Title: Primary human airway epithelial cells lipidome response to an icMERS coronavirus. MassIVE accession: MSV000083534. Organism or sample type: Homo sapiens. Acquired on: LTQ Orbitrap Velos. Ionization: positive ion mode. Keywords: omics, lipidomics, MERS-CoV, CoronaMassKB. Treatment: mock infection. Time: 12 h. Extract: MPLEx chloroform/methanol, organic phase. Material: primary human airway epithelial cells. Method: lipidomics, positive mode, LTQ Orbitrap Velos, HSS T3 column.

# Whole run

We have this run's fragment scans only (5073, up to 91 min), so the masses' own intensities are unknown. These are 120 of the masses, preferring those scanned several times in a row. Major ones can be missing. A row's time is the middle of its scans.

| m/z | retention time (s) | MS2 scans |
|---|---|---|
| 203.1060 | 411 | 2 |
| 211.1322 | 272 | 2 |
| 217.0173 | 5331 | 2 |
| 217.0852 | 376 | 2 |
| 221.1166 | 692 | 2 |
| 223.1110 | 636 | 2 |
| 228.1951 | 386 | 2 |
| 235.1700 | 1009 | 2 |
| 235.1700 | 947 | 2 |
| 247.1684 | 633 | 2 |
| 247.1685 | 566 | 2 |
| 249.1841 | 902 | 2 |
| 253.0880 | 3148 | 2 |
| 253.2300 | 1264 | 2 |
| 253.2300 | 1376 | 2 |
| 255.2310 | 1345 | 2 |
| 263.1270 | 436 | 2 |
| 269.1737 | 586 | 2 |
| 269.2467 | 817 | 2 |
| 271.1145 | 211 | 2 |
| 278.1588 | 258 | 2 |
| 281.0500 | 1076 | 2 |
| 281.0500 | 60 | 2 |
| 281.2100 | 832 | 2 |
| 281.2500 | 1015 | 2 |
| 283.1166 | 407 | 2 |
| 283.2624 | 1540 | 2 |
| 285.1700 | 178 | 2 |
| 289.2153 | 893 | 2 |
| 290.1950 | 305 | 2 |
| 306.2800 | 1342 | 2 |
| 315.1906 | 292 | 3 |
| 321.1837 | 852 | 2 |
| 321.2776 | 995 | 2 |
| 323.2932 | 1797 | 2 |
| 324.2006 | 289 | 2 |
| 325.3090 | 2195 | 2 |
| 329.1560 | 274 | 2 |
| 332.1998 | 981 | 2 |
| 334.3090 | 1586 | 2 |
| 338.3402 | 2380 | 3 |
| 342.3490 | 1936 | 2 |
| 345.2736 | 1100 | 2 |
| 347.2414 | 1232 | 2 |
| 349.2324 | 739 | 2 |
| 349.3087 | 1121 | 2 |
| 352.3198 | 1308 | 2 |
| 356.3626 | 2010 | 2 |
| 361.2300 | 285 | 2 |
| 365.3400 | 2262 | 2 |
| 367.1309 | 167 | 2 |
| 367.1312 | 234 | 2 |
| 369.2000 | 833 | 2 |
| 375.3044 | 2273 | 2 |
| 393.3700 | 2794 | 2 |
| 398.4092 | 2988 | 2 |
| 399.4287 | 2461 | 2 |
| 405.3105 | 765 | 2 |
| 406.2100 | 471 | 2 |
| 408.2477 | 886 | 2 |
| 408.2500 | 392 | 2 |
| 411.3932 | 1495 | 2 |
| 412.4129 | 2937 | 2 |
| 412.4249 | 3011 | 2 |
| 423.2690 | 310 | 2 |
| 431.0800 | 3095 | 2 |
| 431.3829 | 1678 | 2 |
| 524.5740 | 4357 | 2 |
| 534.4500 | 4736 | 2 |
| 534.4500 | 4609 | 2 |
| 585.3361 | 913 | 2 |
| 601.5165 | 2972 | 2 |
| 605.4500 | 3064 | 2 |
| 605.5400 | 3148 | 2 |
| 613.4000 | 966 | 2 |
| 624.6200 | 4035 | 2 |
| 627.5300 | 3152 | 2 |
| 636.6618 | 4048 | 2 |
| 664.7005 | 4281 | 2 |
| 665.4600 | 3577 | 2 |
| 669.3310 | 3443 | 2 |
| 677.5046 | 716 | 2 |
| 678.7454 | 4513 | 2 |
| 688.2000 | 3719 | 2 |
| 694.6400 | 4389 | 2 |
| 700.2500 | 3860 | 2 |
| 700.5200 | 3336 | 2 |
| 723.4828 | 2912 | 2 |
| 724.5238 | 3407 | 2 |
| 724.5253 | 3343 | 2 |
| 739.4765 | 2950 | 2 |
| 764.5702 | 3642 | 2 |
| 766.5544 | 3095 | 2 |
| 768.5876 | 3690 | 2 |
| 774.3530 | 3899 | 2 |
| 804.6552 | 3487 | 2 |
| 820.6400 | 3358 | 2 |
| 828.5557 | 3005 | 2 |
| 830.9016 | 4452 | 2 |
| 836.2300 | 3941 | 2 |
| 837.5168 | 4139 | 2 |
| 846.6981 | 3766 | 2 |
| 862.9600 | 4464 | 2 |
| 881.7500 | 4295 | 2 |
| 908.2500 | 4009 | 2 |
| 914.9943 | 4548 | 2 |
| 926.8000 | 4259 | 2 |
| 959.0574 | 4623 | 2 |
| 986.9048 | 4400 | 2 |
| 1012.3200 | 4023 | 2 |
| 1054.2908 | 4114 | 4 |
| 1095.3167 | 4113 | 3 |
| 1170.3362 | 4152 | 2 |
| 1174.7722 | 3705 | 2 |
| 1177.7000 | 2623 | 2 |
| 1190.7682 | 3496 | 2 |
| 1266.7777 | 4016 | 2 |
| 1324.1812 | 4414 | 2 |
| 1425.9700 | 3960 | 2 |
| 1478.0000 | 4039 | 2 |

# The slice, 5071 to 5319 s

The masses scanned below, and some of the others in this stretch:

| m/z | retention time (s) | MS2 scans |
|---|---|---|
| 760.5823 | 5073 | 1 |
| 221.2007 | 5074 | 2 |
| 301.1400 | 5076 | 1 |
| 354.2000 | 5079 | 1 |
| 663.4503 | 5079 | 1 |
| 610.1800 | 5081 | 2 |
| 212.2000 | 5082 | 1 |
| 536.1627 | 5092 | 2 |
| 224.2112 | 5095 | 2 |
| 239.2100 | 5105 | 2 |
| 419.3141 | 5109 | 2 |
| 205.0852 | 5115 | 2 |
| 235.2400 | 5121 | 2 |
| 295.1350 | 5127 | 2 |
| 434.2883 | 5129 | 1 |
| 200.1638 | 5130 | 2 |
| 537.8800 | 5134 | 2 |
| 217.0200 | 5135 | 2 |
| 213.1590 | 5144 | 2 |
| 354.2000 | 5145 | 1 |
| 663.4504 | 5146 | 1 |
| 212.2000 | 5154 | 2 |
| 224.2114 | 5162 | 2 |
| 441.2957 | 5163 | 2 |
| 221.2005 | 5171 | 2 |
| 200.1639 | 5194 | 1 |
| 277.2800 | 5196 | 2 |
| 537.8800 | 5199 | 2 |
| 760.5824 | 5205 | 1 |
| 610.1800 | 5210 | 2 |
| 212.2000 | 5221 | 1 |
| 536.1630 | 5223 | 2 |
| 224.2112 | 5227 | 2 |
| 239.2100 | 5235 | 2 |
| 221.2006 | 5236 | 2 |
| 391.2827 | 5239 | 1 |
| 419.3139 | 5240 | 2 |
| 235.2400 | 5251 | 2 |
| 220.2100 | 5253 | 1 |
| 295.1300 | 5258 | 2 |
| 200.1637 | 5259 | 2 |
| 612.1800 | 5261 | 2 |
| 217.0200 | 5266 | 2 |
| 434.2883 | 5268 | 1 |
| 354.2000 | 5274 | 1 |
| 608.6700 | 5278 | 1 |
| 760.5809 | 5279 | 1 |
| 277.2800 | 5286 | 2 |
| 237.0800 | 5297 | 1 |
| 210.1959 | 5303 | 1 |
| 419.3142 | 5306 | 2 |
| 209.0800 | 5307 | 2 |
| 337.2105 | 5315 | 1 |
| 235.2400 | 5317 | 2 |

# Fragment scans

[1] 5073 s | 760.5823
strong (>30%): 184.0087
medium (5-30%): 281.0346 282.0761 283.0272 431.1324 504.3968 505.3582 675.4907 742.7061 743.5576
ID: Losses from the precursor: NH3 to 743.5576. Fragments: 743.5576 C42H80O8P+, 675.4907 C37H72O8P+. Ion formula probably C42H83NO8P+.

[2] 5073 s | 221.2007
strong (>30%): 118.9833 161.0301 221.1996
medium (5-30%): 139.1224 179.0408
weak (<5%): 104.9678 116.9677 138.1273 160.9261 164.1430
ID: By mass alone: 164.1430 C11H18N+, 139.1224 C8H15N2+, 138.1273 C9H16N+. No formula scored well. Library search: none.

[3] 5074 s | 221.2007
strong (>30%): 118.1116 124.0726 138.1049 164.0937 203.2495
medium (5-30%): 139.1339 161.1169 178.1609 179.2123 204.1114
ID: No formula scored well. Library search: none.

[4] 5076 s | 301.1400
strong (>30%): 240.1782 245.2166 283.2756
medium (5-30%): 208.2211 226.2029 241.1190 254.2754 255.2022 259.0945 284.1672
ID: Losses from the precursor: C3H6 to 259.0945, C2H4O2 to 241.1190. No formula scored well. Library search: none.

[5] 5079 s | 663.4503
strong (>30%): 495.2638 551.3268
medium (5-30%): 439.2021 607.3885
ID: Losses from the precursor: C4H8 to 607.3885. Assigned product ions: 607.3885 C38H56O4P+, 551.3268 C34H48O4P+, 495.2638 C30H40O4P+. Likely Tris(2,4-di-tert-butylphenyl)phosphate, CC(C)(C)c1ccc(OP(=O)(Oc2ccc(C(C)(C)C)cc2C(C)(C)C)Oc2ccc(C(C)(C)C)cc2C(C)(C)C)c(C(C)(C)C)c1 (C42H63O4P, [M+H]+). (p = 0.80).
Possible structures for C42H63O4P [M+H]+ (probability): Tris(2,4-di-tert-butylphenyl)phosphate, CC(C)(C)c1ccc(OP(=O)(Oc2ccc(C(C)(C)C)cc2C(C)(C)C)Oc2ccc(C(C)(C)C)cc2C(C)(C)C)c(C(C)(C)C)c1 80%; tris(3,5-ditert-butylphenyl) phosphate, CC(C)(C)c1cc(OP(=O)(Oc2cc(C(C)(C)C)cc(C(C)(C)C)c2)Oc2cc(C(C)(C)C)cc(C(C)(C)C)c2)cc(C(C)(C)C)c1 4%; something else 16%

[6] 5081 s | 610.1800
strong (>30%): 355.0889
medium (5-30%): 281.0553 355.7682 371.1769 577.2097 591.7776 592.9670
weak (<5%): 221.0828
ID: Likely siloxane background ion. A better scan would help confirm this. (p = 0.93)

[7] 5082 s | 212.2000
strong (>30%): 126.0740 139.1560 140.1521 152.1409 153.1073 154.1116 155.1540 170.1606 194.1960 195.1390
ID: Ion formula probably C13H26NO+. Some main peaks are unassigned, so the spectrum may be mixed.

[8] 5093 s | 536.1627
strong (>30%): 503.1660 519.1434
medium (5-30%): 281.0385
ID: Likely siloxane background ion. A better scan would help confirm this. (p = 0.93)

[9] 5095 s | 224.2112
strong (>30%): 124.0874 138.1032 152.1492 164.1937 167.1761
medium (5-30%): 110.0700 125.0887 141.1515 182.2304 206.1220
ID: Composition C13H26N3+; not identified further. A better scan would help confirm this. Some main peaks are unassigned, so the spectrum may be mixed.

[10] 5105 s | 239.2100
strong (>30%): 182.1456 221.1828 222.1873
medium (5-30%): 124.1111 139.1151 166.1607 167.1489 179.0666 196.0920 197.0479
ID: Composition C14H27N2O+; not identified further. A better scan would help confirm this. Some main peaks are unassigned, so the spectrum may be mixed.

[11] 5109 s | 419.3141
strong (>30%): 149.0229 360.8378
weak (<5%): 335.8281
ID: Likely formula C26H42O4 ([M+H]+, ion C26H43O4+). Some main peaks are unassigned, so the spectrum may be mixed.

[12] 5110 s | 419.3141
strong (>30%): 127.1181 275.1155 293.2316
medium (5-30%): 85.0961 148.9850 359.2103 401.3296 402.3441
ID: Ion formula probably C26H43O4+. A better scan would help confirm this. Some main peaks are unassigned, so the spectrum may be mixed.

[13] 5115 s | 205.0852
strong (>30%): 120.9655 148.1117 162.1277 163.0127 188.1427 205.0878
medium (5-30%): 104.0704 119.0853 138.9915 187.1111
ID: Losses from the precursor: C3H2O3 to 119.0853. By mass alone: 119.0853 C9H11+. No formula scored well. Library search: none.

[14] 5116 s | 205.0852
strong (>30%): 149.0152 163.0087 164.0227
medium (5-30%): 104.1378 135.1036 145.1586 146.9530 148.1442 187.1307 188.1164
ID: No formula scored well. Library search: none.

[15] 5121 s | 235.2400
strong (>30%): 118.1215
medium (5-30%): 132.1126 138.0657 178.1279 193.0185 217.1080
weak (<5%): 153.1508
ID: Possibly a dimer of the ion at 118.1215. No formula scored well. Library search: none.

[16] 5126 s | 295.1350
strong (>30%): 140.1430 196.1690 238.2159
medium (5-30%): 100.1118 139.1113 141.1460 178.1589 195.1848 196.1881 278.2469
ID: By mass alone: 139.1113 C9H15O+. No formula scored well. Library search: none.

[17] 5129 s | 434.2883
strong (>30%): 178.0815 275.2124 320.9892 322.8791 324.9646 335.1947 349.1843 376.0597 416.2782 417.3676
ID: Losses from the precursor: H2O to 416.2782. Composition C25H40NO5+; not identified further. Some main peaks are unassigned, so the spectrum may be mixed.

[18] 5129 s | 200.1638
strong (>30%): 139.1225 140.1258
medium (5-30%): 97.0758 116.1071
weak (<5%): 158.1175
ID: Ion formula probably C11H22NO2+. A better scan would help confirm this.

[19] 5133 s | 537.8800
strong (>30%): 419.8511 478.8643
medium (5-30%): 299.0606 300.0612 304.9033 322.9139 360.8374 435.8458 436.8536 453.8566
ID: Likely inorganic or metal-containing ion. (p = 0.80)

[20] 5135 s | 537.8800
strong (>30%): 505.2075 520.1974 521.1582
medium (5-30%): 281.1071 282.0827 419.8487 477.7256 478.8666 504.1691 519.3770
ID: Likely inorganic or metal-containing ion. A better scan would help confirm this. (p = 0.78)

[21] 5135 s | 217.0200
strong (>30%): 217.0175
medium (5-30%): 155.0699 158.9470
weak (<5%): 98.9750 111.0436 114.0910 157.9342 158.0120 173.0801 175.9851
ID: No formula scored well. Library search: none.

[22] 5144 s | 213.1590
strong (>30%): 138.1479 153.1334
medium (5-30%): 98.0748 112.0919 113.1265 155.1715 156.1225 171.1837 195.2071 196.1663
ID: Composition C11H21N2O2+; not identified further. A better scan would help confirm this. Some main peaks are unassigned, so the spectrum may be mixed.

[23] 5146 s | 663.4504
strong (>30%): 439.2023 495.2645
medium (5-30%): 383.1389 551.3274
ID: Fragment formulas: 551.3274 C34H48O4P+, 495.2645 C30H40O4P+, 439.2023 C26H32O4P+. C42H63O4P, seen as [M+H]+. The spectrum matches Tris(2,4-di-tert-butylphenyl)phosphate, CC(C)(C)c1ccc(OP(=O)(Oc2ccc(C(C)(C)C)cc2C(C)(C)C)Oc2ccc(C(C)(C)C)cc2C(C)(C)C)c(C(C)(C)C)c1 (MSI level 2).

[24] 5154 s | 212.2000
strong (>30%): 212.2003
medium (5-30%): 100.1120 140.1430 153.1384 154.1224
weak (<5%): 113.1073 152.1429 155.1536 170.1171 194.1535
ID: Assigned product ions: 154.1224 C9H16NO+, 140.1430 C9H18N+, 100.1120 C6H14N+. Ion formula probably C13H26NO+. (p = 0.56)

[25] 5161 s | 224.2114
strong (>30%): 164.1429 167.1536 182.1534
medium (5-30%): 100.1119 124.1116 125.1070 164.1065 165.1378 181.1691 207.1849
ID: Losses from the precursor: NH3 to 207.1849, C3H9N to 165.1378. Fragment formulas: 167.1536 C10H19N2+, 164.1429 C11H18N+, 125.1070 C7H13N2+. Likely formula C13H25N3 ([M+H]+, ion C13H26N3+). (p = 0.87).
Possible structures for C13H25N3 [M+H]+ (probability): CC(C)C1N2CC3(C)CN1CC(C)(C2)C3N 11%; something else 89%

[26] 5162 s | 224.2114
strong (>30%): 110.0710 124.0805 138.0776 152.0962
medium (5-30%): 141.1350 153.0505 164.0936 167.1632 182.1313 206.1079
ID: Composition C13H26N3+; not identified further. A better scan would help confirm this. Some main peaks are unassigned, so the spectrum may be mixed.

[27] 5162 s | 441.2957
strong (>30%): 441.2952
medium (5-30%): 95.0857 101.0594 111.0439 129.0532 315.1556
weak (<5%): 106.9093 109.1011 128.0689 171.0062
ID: Assigned ions: 315.1556 C17H24NaO4+, 111.0439 C6H7O2+. Tentatively Diisononyl phthalate, CC(C)CCCCCCOC(=O)c1ccccc1C(=O)OCCCCCCC(C)C or a related isomer (C26H42O4, [M+Na]+). (p = 0.64).
Possible structures for C26H42O4 [M+Na]+ (probability): Diisononyl phthalate, CC(C)CCCCCCOC(=O)c1ccccc1C(=O)OCCCCCCC(C)C 32%; something else 68%

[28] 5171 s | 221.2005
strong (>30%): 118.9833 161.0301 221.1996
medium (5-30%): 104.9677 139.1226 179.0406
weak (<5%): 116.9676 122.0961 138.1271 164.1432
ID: Composition C14H25N2+; not identified further. Another ion of the same compound would help confirm this.

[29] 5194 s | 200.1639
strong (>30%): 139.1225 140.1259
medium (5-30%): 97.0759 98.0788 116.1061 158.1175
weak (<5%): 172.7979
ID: Ion formula probably C11H22NO2+. A better scan would help confirm this.

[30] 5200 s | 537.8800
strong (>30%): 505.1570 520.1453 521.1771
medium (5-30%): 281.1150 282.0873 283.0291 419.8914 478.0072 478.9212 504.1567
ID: Likely inorganic or metal-containing ion. A better scan would help confirm this. (p = 0.78)

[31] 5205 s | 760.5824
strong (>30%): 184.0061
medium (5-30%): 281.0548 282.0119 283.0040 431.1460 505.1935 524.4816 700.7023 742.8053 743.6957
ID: Ion formula probably C42H83NO8P+. A better scan would help confirm this. (p = 0.83)

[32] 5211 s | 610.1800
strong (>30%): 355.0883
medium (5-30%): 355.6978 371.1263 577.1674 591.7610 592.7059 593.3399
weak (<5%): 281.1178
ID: Likely siloxane background ion. A better scan would help confirm this. (p = 0.93)

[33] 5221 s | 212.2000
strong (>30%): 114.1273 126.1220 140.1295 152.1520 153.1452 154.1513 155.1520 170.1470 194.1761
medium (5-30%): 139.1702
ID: Ion formula probably C13H26NO+. Some main peaks are unassigned, so the spectrum may be mixed.

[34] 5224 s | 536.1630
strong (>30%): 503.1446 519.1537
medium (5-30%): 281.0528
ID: Likely siloxane background ion. A better scan would help confirm this. (p = 0.93)

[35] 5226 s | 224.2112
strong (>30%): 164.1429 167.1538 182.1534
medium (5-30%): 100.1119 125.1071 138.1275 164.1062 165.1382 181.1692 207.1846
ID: Losses from the precursor: NH3 to 207.1846, C3H9N to 165.1382. Fragments: 207.1846 C13H23N2+, 167.1538 C10H19N2+, 164.1429 C11H18N+, 125.1071 C7H13N2+. Likely formula C13H25N3 ([M+H]+, ion C13H26N3+). (p = 0.87).
Possible structures for C13H25N3 [M+H]+ (probability): CC(C)C1N2CC3(C)CN1CC(C)(C2)C3N 11%; something else 89%

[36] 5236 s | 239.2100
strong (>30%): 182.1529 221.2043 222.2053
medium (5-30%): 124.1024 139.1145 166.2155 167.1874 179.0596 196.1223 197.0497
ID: Composition C14H27N2O+; not identified further. A better scan would help confirm this. Some main peaks are unassigned, so the spectrum may be mixed.

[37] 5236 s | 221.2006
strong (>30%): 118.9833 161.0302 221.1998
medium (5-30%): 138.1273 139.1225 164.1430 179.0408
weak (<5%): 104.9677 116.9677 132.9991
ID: Ion formula probably C14H25N2+. Another ion of the same compound would help confirm this.

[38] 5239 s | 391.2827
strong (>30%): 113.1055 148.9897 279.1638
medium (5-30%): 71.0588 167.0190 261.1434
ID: Ion formula probably C24H39O4+. Some main peaks are unassigned, so the spectrum may be mixed.

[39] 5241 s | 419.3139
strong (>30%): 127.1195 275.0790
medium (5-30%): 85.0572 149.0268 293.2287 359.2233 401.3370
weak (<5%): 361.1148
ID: Ion formula probably C26H43O4+. A better scan would help confirm this. Some main peaks are unassigned, so the spectrum may be mixed.

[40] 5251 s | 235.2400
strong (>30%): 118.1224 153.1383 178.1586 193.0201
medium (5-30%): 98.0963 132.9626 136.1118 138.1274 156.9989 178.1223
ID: Possibly a dimer of the ion at 118.1224. No formula scored well. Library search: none.

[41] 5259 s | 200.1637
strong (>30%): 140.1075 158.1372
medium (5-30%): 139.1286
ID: Ion formula probably C11H22NO2+. A better scan would help confirm this. Some main peaks are unassigned, so the spectrum may be mixed.

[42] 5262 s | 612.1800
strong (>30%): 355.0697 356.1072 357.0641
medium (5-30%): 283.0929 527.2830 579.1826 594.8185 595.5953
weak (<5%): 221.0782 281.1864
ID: Likely siloxane background ion. A better scan would help confirm this. (p = 0.93)

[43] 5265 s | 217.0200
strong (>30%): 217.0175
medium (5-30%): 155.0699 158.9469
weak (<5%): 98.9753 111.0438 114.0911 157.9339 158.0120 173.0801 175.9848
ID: No formula scored well. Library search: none.

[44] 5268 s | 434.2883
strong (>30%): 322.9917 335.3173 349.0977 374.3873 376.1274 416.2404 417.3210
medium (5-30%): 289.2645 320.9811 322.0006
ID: Ion formula probably C25H40NO5+. Some main peaks are unassigned, so the spectrum may be mixed.

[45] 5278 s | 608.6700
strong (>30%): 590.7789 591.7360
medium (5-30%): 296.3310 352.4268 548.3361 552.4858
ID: Likely inorganic or metal-containing ion. A better scan would help confirm this. (p = 0.76)

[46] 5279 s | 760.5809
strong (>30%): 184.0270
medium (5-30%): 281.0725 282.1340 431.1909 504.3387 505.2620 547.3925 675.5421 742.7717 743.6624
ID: Composition C42H83NO8P+; not identified further. (p = 0.98) Class: Glycerophospholipids.

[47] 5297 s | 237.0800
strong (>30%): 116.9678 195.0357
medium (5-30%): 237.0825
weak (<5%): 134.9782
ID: Likely inorganic or metal-containing ion. (p = 0.93)

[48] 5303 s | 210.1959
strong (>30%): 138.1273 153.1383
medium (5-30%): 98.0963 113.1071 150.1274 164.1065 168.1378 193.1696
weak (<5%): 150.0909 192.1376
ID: Losses from the precursor: NH3 to 193.1696. Fragment formulas: 193.1696 C12H21N2+, 153.1383 C9H17N2+, 150.1274 C10H16N+, 138.1273 C9H16N+, 113.1071 C6H13N2+, 98.0963 C6H12N+. Likely formula C12H23N3 ([M+H]+, ion C12H24N3+). (p = 0.85)

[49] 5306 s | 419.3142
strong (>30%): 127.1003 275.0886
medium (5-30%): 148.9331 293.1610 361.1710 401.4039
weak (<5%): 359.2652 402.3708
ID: Ion formula probably C26H43O4+. A better scan would help confirm this. Some main peaks are unassigned, so the spectrum may be mixed.

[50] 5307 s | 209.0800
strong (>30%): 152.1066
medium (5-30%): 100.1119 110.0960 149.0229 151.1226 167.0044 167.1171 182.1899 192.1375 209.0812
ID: Ion formula probably C11H13O4+. A better scan would help confirm this.

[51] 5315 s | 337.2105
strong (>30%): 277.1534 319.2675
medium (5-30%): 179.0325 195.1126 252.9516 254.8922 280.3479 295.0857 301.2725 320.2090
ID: Peaks explained: 277.1534 C15H21N2O3+, 195.1126 C10H15N2O2+. Ion formula probably C18H29N2O4+. Some main peaks are unassigned, so the spectrum may be mixed.

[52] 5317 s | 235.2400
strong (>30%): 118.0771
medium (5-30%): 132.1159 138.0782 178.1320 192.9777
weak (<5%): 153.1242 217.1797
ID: Ranked ion formulas (unconfirmed): C17H31+ 0.17. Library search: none.

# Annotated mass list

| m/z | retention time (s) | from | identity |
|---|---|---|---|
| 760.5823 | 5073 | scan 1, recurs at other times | tentatively C42H83NO8P+ (perhaps background, or a peak's tail) |
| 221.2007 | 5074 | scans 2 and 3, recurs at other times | not assigned (perhaps background, or a peak's tail) |
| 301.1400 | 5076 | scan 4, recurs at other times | not assigned (perhaps background, or a peak's tail) |
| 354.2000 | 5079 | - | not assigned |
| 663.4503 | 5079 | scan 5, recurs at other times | likely Tris(2,4-di-tert-butylphenyl)phosphate, C42H63O4P [M+H]+, usually a lab contaminant (perhaps background, or a peak's tail) |
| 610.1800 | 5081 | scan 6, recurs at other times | probably a siloxane background ion (perhaps background, or a peak's tail) |
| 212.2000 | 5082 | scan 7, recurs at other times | tentatively C13H26NO+ (the spectrum may be mixed) (perhaps background, or a peak's tail) |
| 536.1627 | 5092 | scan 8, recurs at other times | probably a siloxane background ion (perhaps background, or a peak's tail) |
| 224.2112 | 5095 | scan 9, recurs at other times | probably C13H26N3+ (the spectrum may be mixed) (perhaps background, or a peak's tail) |
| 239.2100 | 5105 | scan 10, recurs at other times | probably C14H27N2O+ (the spectrum may be mixed) (perhaps background, or a peak's tail) |
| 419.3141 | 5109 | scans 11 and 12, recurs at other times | probably C26H42O4 [M+H]+ (the spectrum may be mixed) (perhaps background, or a peak's tail) |
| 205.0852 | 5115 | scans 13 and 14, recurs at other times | not assigned (perhaps background, or a peak's tail) |
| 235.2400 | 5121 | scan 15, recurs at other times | not assigned (perhaps background, or a peak's tail) |
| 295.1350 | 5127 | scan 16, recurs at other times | not assigned (perhaps background, or a peak's tail) |
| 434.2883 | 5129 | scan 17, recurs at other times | probably C25H40NO5+ (the spectrum may be mixed) (perhaps background, or a peak's tail) |
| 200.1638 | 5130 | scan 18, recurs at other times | tentatively C11H22NO2+ (perhaps background, or a peak's tail) |
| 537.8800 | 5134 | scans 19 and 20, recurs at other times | probably an inorganic or metal-containing ion (perhaps background, or a peak's tail) |
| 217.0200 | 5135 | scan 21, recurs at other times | not assigned (perhaps background, or a peak's tail) |
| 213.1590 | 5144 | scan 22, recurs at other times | probably C11H21N2O2+ (the spectrum may be mixed) (perhaps background, or a peak's tail) |
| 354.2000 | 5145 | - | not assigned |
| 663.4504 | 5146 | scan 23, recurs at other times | putatively Tris(2,4-di-tert-butylphenyl)phosphate, C42H63O4P [M+H]+, usually a lab contaminant (perhaps background, or a peak's tail) |
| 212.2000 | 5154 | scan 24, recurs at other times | tentatively C13H26NO+ (perhaps background, or a peak's tail) |
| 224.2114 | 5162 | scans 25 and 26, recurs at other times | probably C13H25N3 [M+H]+ (perhaps background, or a peak's tail) |
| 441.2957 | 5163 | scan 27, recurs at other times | tentatively Diisononyl phthalate or an isomer, C26H42O4 [M+Na]+, usually a lab contaminant (perhaps background, or a peak's tail) |
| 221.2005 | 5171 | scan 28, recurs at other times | probably C14H25N2+ (perhaps background, or a peak's tail) |
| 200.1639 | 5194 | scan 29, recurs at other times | tentatively C11H22NO2+ (perhaps background, or a peak's tail) |
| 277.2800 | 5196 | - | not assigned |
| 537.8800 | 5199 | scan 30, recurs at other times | probably an inorganic or metal-containing ion (perhaps background, or a peak's tail) |
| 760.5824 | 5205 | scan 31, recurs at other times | tentatively C42H83NO8P+ (perhaps background, or a peak's tail) |
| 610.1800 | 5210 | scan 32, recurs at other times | probably a siloxane background ion (perhaps background, or a peak's tail) |
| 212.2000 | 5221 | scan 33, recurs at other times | tentatively C13H26NO+ (the spectrum may be mixed) (perhaps background, or a peak's tail) |
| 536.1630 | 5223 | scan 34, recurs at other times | probably a siloxane background ion (perhaps background, or a peak's tail) |
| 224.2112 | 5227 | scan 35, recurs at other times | probably C13H25N3 [M+H]+ (perhaps background, or a peak's tail) |
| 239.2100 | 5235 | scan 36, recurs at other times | probably C14H27N2O+ (the spectrum may be mixed) (perhaps background, or a peak's tail) |
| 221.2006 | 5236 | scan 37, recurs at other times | tentatively C14H25N2+ (perhaps background, or a peak's tail) |
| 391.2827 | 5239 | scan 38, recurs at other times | tentatively C24H39O4+ (the spectrum may be mixed) (perhaps background, or a peak's tail) |
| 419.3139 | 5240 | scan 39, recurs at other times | tentatively C26H43O4+ (the spectrum may be mixed) (perhaps background, or a peak's tail) |
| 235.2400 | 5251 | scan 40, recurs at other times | not assigned (perhaps background, or a peak's tail) |
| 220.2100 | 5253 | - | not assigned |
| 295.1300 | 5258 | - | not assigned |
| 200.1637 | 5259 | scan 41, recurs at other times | tentatively C11H22NO2+ (the spectrum may be mixed) (perhaps background, or a peak's tail) |
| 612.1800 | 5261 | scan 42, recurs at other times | probably a siloxane background ion (perhaps background, or a peak's tail) |
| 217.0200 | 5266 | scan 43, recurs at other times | not assigned (perhaps background, or a peak's tail) |
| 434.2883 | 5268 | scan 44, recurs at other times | tentatively C25H40NO5+ (the spectrum may be mixed) (perhaps background, or a peak's tail) |
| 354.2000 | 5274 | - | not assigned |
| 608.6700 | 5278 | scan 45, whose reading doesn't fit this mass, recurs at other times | not assigned (perhaps background, or a peak's tail) |
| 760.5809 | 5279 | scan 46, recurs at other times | C42H83NO8P+ (perhaps background, or a peak's tail) |
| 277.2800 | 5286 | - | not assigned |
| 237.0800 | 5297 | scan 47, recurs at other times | probably an inorganic or metal-containing ion (perhaps background, or a peak's tail) |
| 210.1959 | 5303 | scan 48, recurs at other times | probably C12H23N3 [M+H]+ (perhaps background, or a peak's tail) |
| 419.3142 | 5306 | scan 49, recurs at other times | tentatively C26H43O4+ (the spectrum may be mixed) (perhaps background, or a peak's tail) |
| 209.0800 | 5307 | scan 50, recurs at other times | tentatively C11H13O4+ (perhaps background, or a peak's tail) |
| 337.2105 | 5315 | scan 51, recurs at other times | tentatively C18H29N2O4+ (the spectrum may be mixed) (perhaps background, or a peak's tail) |
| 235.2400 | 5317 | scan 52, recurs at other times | not assigned (perhaps background, or a peak's tail) |